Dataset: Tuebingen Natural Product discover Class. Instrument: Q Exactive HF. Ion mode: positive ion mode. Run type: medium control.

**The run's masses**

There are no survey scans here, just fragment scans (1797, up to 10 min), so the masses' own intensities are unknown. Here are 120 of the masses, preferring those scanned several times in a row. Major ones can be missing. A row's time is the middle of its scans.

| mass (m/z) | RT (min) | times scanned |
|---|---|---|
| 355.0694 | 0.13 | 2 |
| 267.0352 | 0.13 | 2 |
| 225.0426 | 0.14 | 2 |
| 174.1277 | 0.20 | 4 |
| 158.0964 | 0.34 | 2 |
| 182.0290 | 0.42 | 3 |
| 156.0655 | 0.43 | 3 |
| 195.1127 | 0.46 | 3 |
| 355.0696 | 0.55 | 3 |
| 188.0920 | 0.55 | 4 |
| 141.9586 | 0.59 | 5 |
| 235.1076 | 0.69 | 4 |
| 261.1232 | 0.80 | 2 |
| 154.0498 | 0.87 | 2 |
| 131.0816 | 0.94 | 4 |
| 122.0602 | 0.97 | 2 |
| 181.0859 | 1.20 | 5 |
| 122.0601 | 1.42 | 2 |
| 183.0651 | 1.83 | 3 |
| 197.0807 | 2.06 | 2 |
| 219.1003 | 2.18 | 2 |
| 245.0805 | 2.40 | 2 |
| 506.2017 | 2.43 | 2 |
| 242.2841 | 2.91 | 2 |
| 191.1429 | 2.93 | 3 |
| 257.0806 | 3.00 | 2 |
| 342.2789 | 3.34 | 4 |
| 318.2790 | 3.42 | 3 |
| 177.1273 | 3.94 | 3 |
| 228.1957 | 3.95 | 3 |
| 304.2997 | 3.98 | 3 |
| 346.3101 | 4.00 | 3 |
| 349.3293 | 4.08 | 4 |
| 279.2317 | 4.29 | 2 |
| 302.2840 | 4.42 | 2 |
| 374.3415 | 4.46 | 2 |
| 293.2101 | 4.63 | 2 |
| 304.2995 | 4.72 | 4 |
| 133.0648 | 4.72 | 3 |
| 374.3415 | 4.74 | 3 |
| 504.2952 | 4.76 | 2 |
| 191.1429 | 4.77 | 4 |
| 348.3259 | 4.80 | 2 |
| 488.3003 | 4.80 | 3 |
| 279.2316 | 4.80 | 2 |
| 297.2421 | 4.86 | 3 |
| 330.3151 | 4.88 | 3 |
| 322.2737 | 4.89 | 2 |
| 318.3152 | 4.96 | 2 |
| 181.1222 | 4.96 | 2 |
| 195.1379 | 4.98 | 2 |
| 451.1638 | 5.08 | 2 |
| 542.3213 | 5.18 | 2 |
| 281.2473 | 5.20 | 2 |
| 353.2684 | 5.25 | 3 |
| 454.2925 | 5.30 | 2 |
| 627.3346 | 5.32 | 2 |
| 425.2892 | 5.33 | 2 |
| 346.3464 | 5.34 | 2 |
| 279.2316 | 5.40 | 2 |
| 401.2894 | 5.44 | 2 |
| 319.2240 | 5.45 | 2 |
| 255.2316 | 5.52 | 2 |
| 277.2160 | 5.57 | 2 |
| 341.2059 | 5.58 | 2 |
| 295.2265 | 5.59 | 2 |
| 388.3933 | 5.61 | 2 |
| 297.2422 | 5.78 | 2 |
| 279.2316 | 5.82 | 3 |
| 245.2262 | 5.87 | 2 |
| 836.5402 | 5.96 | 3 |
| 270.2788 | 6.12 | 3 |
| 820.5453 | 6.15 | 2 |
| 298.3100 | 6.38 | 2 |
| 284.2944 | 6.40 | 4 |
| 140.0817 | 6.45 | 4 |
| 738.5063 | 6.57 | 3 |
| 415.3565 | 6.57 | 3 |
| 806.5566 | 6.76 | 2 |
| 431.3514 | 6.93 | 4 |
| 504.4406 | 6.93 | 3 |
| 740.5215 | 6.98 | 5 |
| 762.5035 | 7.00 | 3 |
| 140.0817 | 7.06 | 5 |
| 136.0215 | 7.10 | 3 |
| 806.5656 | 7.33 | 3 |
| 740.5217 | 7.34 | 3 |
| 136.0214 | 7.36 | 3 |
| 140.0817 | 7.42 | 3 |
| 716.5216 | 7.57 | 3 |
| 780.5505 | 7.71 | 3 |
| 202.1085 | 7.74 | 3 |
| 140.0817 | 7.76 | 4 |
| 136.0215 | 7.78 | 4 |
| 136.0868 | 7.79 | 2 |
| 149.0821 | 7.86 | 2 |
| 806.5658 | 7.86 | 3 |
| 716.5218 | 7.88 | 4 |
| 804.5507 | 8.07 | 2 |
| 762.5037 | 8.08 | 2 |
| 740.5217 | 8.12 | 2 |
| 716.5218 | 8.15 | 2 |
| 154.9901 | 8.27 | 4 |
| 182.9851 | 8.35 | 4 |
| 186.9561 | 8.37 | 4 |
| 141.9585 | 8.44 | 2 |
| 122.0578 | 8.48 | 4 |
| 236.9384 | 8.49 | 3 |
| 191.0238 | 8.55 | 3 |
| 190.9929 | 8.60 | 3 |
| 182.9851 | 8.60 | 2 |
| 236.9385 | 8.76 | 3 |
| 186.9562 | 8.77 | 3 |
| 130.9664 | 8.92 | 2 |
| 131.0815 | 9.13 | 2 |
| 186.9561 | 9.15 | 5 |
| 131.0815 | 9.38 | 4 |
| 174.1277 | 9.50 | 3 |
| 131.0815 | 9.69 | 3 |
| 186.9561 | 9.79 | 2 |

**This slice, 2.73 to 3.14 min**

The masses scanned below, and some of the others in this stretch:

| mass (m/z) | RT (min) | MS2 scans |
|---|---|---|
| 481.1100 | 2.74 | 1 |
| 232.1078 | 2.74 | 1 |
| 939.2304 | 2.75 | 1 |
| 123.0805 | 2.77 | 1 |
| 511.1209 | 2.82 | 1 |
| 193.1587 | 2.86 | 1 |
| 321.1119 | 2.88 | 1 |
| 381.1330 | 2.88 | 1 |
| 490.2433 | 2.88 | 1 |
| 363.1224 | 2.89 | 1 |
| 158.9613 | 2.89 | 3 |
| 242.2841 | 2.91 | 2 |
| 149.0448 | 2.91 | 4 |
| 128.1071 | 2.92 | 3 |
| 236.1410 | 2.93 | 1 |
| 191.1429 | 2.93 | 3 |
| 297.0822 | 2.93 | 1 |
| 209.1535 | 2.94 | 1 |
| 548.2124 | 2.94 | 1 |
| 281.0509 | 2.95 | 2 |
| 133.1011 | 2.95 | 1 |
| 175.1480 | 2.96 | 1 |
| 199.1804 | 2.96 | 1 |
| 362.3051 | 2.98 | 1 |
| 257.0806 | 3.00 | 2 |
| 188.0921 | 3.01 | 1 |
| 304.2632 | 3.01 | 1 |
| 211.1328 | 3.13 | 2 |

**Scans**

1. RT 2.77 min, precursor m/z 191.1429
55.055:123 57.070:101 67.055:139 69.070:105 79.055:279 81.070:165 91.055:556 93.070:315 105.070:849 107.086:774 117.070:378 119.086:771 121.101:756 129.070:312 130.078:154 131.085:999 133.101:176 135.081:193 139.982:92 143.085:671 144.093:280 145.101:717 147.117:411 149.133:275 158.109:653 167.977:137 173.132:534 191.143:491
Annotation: Ion formula C13H19O+; adduct and structure open. Confidence 1.00.
Peak assignments: 55.055 C4H7+; 57.070 C4H9+; 67.055 C5H7+; 69.070 C5H9+; 79.055 C6H7+; 81.070 C6H9+; 91.055 C7H7+; 93.070 C7H9+ loss of C6H10O; 105.070 C8H9+ loss of C5H10O; 107.086 C8H11+ loss of C5H8O; 117.070 C9H9+ loss of C4H10O; 119.086 C9H11+ loss of C4H8O; 121.101 C9H13+ loss of C4H6O; 129.070 C10H9+; 130.078 C10H10+•; 131.085 C10H11+ loss of C3H8O; 133.101 C10H13+ loss of C3H6O; 135.081 C9H11O+ loss of C4H8; 143.085 C11H11+; 144.093 C11H12+•; 145.101 C11H13+ loss of C2H6O; 147.117 C11H15+ loss of C2H4O; 149.133 C11H17+ loss of C2H2O; 158.109 C12H14+•; 173.132 C13H17+ loss of H2O; 191.143 C13H19O+ precursor

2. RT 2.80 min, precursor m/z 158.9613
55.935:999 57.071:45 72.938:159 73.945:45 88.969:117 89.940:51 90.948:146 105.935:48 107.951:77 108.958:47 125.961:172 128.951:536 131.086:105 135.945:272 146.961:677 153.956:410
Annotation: Likely inorganic or metal-containing ion. Confidence 0.80.

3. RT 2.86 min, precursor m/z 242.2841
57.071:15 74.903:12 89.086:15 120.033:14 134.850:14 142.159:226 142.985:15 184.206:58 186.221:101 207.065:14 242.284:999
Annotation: Ion formula C16H36N+; adduct and structure open. Confidence 1.00. Likely class: Organonitrogen compounds.
Peak assignments: 57.071 C4H9+; 142.159 C9H20N+; 184.206 C12H26N+ loss of C4H10; 186.221 C12H28N+ loss of C4H8; 242.284 C16H36N+ precursor

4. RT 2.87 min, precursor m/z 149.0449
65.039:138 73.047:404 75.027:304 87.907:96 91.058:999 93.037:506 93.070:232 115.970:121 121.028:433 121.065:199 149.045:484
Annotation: No annotation.

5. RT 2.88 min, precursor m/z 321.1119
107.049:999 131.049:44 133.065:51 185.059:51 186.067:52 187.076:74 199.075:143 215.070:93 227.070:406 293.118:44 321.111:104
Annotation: Ion formula C20H17O4+; adduct and structure open. Confidence 0.99.
Peak assignments: 107.049 C7H7O+; 131.049 C9H7O+; 133.065 C9H9O+; 185.059 C12H9O2+; 187.076 C12H11O2+; 199.075 C13H11O2+; 215.070 C13H11O3+; 227.070 C14H11O3+ loss of C6H6O; 293.118 C19H17O3+ loss of CO; 321.111 C20H17O4+ precursor

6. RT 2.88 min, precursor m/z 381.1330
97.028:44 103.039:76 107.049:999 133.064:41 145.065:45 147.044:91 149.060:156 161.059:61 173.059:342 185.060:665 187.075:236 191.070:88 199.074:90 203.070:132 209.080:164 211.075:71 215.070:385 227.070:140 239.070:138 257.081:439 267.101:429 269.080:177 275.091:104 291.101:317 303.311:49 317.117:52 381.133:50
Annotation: Ion formula probably C22H21O6+. Confidence 0.59.
Peak assignments: 97.028 C5H5O2+; 103.039 C4H7O3+; 107.049 C7H7O+; 133.064 C9H9O+; 145.065 C10H9O+; 147.044 C9H7O2+; 149.060 C9H9O2+; 161.059 C10H9O2+; 173.059 C11H9O2+; 185.060 C12H9O2+; 187.075 C12H11O2+; 191.070 C11H11O3+; 203.070 C12H11O3+; 209.080 C11H13O4+; 211.075 C14H11O2+; 215.070 C13H11O3+; 227.070 C14H11O3+; 239.070 C15H11O3+; 257.081 C15H13O4+; 267.101 C17H15O3+; 275.091 C15H15O5+; 317.117 C21H17O3+ loss of CH2O2 + H2O; 381.133 C22H21O6+ precursor

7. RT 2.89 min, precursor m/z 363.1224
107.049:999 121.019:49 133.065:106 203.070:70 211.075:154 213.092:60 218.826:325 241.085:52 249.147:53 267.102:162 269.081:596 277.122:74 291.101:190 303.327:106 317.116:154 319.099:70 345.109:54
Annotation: Ion formula C22H19O5+; adduct and structure open. Confidence 0.91.
Peak assignments: 107.049 C7H7O+; 133.065 C9H9O+; 203.070 C12H11O3+; 211.075 C14H11O2+; 213.092 C14H13O2+; 267.102 C17H15O3+ loss of C5H4O2; 269.081 C16H13O4+ loss of C6H6O; 277.122 C19H17O2+ loss of C3H2O3

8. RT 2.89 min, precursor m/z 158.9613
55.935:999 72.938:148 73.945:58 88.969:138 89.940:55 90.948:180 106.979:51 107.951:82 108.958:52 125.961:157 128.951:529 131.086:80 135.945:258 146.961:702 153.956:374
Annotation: Likely salt cluster ion. Confidence 0.80.

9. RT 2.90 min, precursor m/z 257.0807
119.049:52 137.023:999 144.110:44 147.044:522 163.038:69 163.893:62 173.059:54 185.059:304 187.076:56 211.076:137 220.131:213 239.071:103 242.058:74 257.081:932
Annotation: Likely isoliquiritigenin, O=C(C=Cc1ccc(O)cc1)c1ccc(O)cc1O or a close isomer (C15H12O4, [M+H]+). Confidence 0.84.
Peak assignments: 119.049 C8H7O+; 137.023 C7H5O3+; 147.044 C9H7O2+; 163.038 C9H7O3+ loss of C6H6O; 173.059 C11H9O2+ loss of C4H4O2; 187.076 C12H11O2+ loss of C3H2O2; 211.076 C14H11O2+ loss of CH2O2; 239.071 C15H11O3+ loss of H2O; 257.081 C15H13O4+ precursor
Chance of each structure for C15H12O4 [M+H]+: 27% isoliquiritigenin, O=C(C=Cc1ccc(O)cc1)c1ccc(O)cc1O; 12% Liquiritigenin, O=C1CC(c2ccc(O)cc2)Oc2cc(O)ccc21; 61% something else

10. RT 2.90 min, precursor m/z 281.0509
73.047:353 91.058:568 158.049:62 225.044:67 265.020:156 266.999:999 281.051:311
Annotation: Likely siloxane background ion. Confidence 0.95.

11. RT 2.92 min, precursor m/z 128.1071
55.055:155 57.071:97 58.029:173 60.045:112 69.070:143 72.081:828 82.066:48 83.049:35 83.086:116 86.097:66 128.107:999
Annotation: Ion formula C7H14NO+; adduct and structure open. Confidence 0.97.
Peak assignments: 55.055 C4H7+ loss of C3H7NO; 57.071 C4H9+ loss of C3H5NO; 58.029 C2H4NO+ loss of C5H10; 60.045 C2H6NO+ loss of C5H8; 69.070 C5H9+ loss of C2H5NO; 72.081 C4H10N+ loss of C3H4O; 82.066 C5H8N+ loss of C2H6O; 83.049 C5H7O+ loss of C2H7N; 83.086 C6H11+ loss of CH3NO; 86.097 C5H12N+ loss of C2H2O; 128.107 C7H14NO+ precursor

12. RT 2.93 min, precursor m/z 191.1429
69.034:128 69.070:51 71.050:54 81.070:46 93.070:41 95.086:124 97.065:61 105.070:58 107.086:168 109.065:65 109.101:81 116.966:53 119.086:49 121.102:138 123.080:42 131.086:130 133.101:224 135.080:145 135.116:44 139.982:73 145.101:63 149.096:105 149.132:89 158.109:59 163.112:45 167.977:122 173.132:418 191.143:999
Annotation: Ion formula C13H19O+; adduct and structure open. Confidence 1.00.
Peak assignments: 69.034 C4H5O+; 69.070 C5H9+; 71.050 C4H7O+; 81.070 C6H9+; 93.070 C7H9+ loss of C6H10O; 95.086 C7H11+ loss of C6H8O; 97.065 C6H9O+ loss of C7H10; 105.070 C8H9+ loss of C5H10O; 107.086 C8H11+ loss of C5H8O; 109.065 C7H9O+ loss of C6H10; 109.101 C8H13+ loss of C5H6O; 119.086 C9H11+ loss of C4H8O; 121.102 C9H13+ loss of C4H6O; 123.080 C8H11O+ loss of C5H8; 131.086 C10H11+ loss of C3H8O; 133.101 C10H13+ loss of C3H6O; 135.080 C9H11O+ loss of C4H8; 135.116 C10H15+ loss of C3H4O; 145.101 C11H13+ loss of C2H6O; 149.096 C10H13O+ loss of C3H6; 149.132 C11H17+ loss of C2H2O; 158.109 C12H14+•; 163.112 C11H15O+ loss of C2H4; 173.132 C13H17+ loss of H2O; 191.143 C13H19O+ precursor

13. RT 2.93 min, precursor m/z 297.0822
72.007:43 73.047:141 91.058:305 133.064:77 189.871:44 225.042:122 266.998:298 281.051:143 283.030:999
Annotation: Probably not a sample metabolite as such: iron adduct ion, FeC10H25O4S+. Confidence 0.68.

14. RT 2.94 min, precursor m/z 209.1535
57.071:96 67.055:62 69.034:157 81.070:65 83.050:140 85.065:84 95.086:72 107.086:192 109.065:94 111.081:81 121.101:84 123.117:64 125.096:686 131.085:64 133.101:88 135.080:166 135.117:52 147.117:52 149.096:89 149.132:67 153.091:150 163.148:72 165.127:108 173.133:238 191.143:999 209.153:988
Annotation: Ion formula C13H21O2+; adduct and structure open. Confidence 1.00.
Peak assignments: 57.071 C4H9+; 67.055 C5H7+; 69.034 C4H5O+; 81.070 C6H9+; 83.050 C5H7O+; 85.065 C5H9O+; 95.086 C7H11+; 107.086 C8H11+; 109.065 C7H9O+; 111.081 C7H11O+ loss of C6H10O; 121.101 C9H13+ loss of C4H8O2; 123.117 C9H15+ loss of C4H6O2; 125.096 C8H13O+ loss of C5H8O; 131.085 C10H11+; 133.101 C10H13+ loss of C3H8O2; 135.080 C9H11O+ loss of C4H10O; 135.117 C10H15+ loss of C3H6O2; 147.117 C11H15+ loss of C2H6O2; 149.096 C10H13O+ loss of C3H8O; 149.132 C11H17+ loss of C2H4O2; 153.091 C9H13O2+ loss of C4H8; 163.148 C12H19+ loss of CH2O2; 165.127 C11H17O+ loss of C2H4O; 173.133 C13H17+ loss of 2 H2O; 191.143 C13H19O+ loss of H2O; 209.153 C13H21O2+ precursor

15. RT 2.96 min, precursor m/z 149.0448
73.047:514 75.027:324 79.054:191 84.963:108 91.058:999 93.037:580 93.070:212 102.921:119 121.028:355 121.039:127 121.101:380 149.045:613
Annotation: Fragments with one fitting formula: 79.054 C6H7+.

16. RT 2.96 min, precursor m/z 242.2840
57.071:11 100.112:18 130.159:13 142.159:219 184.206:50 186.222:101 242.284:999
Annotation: [M]+, C16H36N, C(C)CC[N+](CCCC)(CCCC)CCCC, Tetrabutylammonium [level 2].
Peak assignments: 100.112 C6H14N+; 130.159 C8H20N+; 142.159 C9H20N+; 184.206 C12H26N+ loss of C4H10; 186.222 C12H28N+ loss of C4H8; 242.284 C16H36N+ precursor

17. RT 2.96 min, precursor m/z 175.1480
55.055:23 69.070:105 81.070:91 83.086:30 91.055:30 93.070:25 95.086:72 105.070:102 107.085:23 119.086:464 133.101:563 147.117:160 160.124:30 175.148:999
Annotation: Ion formula C13H19+; adduct and structure open. Confidence 1.00.
Peak assignments: 55.055 C4H7+; 69.070 C5H9+; 81.070 C6H9+ loss of C7H10; 83.086 C6H11+ loss of C7H8; 91.055 C7H7+ loss of C6H12; 93.070 C7H9+ loss of C6H10; 95.086 C7H11+ loss of C6H8; 105.070 C8H9+ loss of C5H10; 107.085 C8H11+ loss of C5H8; 119.086 C9H11+ loss of C4H8; 133.101 C10H13+ loss of C3H6; 147.117 C11H15+ loss of C2H4; 175.148 C13H19+ precursor
Chance of each structure for C13H20O [M+H-H2O]+: 12% 2,5,5-trimethyl-1,3,6,7-tetrahydronaphthalen-2-ol, CC1(O)CC=C2C(=CCCC2(C)C)C1; 3% CC1=CC2=CC(O)CC(C)(C)C2CC1 (in silico); 85% something else

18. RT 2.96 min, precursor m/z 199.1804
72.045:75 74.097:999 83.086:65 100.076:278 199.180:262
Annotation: Ion C11H23N2O+, likely [M+H]+ of C11H22N2O; structure open. Confidence 0.96.
Peak assignments: 72.045 C3H6NO+; 74.097 C4H12N+; 83.086 C6H11+; 100.076 C5H10NO+ loss of C6H13N; 199.180 C11H23N2O+ precursor
Chance of each structure for C11H22N2O [M+H]+: 20% 3-cyclohexyl-1,1-diethylurea, CCN(CC)C(=O)NC1CCCCC1; 80% something else

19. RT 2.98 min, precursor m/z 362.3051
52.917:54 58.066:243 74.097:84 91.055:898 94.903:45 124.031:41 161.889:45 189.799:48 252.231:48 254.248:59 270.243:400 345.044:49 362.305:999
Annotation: Likely C[N+](C)(CCCCCCCCCCCCCC(=O)O)Cc1ccccc1 or a close isomer (C23H40NO2, [M]+). Confidence 0.75.
Peak assignments: 58.066 C3H8N+; 74.097 C4H12N+; 91.055 C7H7+; 254.248 C16H32NO+; 270.243 C16H32NO2+ loss of C7H8; 362.305 C23H40NO2+ precursor

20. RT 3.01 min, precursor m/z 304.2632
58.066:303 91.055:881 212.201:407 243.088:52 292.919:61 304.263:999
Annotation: Ion C20H34NO+, likely [M]+ of C20H34NO; structure open. Confidence 0.94. Likely class: Benzene and substituted derivatives.
Peak assignments: 58.066 C3H8N+; 91.055 C7H7+; 212.201 C13H26NO+ loss of C7H8; 304.263 C20H34NO+ precursor
Chance of each structure for C20H34NO [M]+: 22% CC(=O)CCCCCCCCC[N+](C)(C)Cc1ccccc1 (in silico); 78% something else

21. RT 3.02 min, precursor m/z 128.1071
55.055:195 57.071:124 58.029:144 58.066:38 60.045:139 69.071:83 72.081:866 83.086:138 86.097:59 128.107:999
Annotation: Ion formula C7H14NO+; adduct and structure open. Confidence 0.97.
Peak assignments: 55.055 C4H7+ loss of C3H7NO; 57.071 C4H9+ loss of C3H5NO; 58.029 C2H4NO+ loss of C5H10; 58.066 C3H8N+ loss of C4H6O; 60.045 C2H6NO+ loss of C5H8; 69.071 C5H9+ loss of C2H5NO; 72.081 C4H10N+ loss of C3H4O; 83.086 C6H11+ loss of CH3NO; 86.097 C5H12N+ loss of C2H2O; 128.107 C7H14NO+ precursor

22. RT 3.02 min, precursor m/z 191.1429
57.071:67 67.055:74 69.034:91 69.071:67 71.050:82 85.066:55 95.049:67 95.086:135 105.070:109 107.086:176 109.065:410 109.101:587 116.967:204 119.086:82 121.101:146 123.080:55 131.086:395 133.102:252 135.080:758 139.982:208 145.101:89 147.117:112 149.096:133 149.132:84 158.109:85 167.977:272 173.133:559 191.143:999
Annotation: Ion formula C13H19O+; adduct and structure open. Confidence 1.00.
Peak assignments: 57.071 C4H9+; 67.055 C5H7+; 69.034 C4H5O+; 69.071 C5H9+; 71.050 C4H7O+; 85.066 C5H9O+; 95.049 C6H7O+ loss of C7H12; 95.086 C7H11+ loss of C6H8O; 105.070 C8H9+ loss of C5H10O; 107.086 C8H11+ loss of C5H8O; 109.065 C7H9O+ loss of C6H10; 109.101 C8H13+ loss of C5H6O; 119.086 C9H11+ loss of C4H8O; 121.101 C9H13+ loss of C4H6O; 123.080 C8H11O+ loss of C5H8; 131.086 C10H11+ loss of C3H8O; 133.102 C10H13+ loss of C3H6O; 135.080 C9H11O+ loss of C4H8; 145.101 C11H13+ loss of C2H6O; 147.117 C11H15+ loss of C2H4O; 149.096 C10H13O+ loss of C3H6; 149.132 C11H17+ loss of C2H2O; 158.109 C12H14+•; 173.133 C13H17+ loss of H2O; 191.143 C13H19O+ precursor
Chance of each structure for C13H18O [M+H]+: 23% 4-(2,6,6-trimethylcyclohex-2-en-1-ylidene)but-3-en-2-one, CC(=O)C=C=C1C(C)=CCCC1(C)C; 8% 4-(6,6-dimethyl-2-bicyclo[3.1.1]hept-2-enyl)but-3-en-2-one, CC(=O)C=CC1=CCC2CC1C2(C)C; 69% something else

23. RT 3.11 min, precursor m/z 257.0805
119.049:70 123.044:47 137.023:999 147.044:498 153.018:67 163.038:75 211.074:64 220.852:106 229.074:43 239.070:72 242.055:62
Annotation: isoliquiritigenin, C15H12O4, [M+H]+, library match (level 2). SMILES O=C(C=Cc1ccc(O)cc1)c1ccc(O)cc1O Alternative with the same formula: Liquiritigenin (O=C1CC(c2ccc(O)cc2)Oc2cc(O)ccc21).
Peak assignments: 119.049 C8H7O+; 123.044 C7H7O2+; 137.023 C7H5O3+; 147.044 C9H7O2+; 239.070 C15H11O3+ loss of H2O

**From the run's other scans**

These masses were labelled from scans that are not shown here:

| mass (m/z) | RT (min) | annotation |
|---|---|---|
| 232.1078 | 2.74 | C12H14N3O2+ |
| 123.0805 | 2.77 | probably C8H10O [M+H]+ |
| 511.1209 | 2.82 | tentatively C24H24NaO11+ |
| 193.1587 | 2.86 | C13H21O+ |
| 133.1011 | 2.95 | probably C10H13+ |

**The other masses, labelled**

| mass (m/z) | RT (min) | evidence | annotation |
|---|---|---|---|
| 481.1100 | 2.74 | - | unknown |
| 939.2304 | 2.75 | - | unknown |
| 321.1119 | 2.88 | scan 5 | C20H17O4+ |
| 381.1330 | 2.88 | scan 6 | tentatively C22H21O6+ |
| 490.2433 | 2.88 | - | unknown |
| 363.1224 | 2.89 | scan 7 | C22H19O5+ |
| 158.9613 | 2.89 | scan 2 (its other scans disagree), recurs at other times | probably an inorganic or metal-containing ion (perhaps background, or a peak's tail) |
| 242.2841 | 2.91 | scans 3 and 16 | putatively Tetrabutylammonium, C16H36N [M]+, usually a lab contaminant |
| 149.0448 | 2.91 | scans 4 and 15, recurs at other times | unknown (perhaps background, or a peak's tail) |
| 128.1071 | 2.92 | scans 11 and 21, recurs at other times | C7H14NO+ (perhaps background, or a peak's tail) |
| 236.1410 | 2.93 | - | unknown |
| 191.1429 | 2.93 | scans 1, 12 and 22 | C13H19O+ |
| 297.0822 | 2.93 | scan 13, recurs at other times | probably an iron adduct ion (perhaps background, or a peak's tail) |
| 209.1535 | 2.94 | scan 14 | C13H21O2+ |
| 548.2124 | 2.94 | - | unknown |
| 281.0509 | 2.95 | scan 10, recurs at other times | probably a siloxane background ion (perhaps background, or a peak's tail) |
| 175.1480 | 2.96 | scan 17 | C13H19+ |
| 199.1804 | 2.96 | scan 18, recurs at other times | probably C11H22N2O [M+H]+ (perhaps background, or a peak's tail) |
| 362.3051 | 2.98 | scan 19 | likely C[N+](C)(CCCCCCCCCCCCCC(=O)O)Cc1ccccc1 or an isomer, C23H40NO2 [M]+ |
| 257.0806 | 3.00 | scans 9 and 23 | likely isoliquiritigenin or an isomer, C15H12O4 [M+H]+ |
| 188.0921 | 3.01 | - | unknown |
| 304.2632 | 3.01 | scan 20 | probably C20H34NO [M]+ |
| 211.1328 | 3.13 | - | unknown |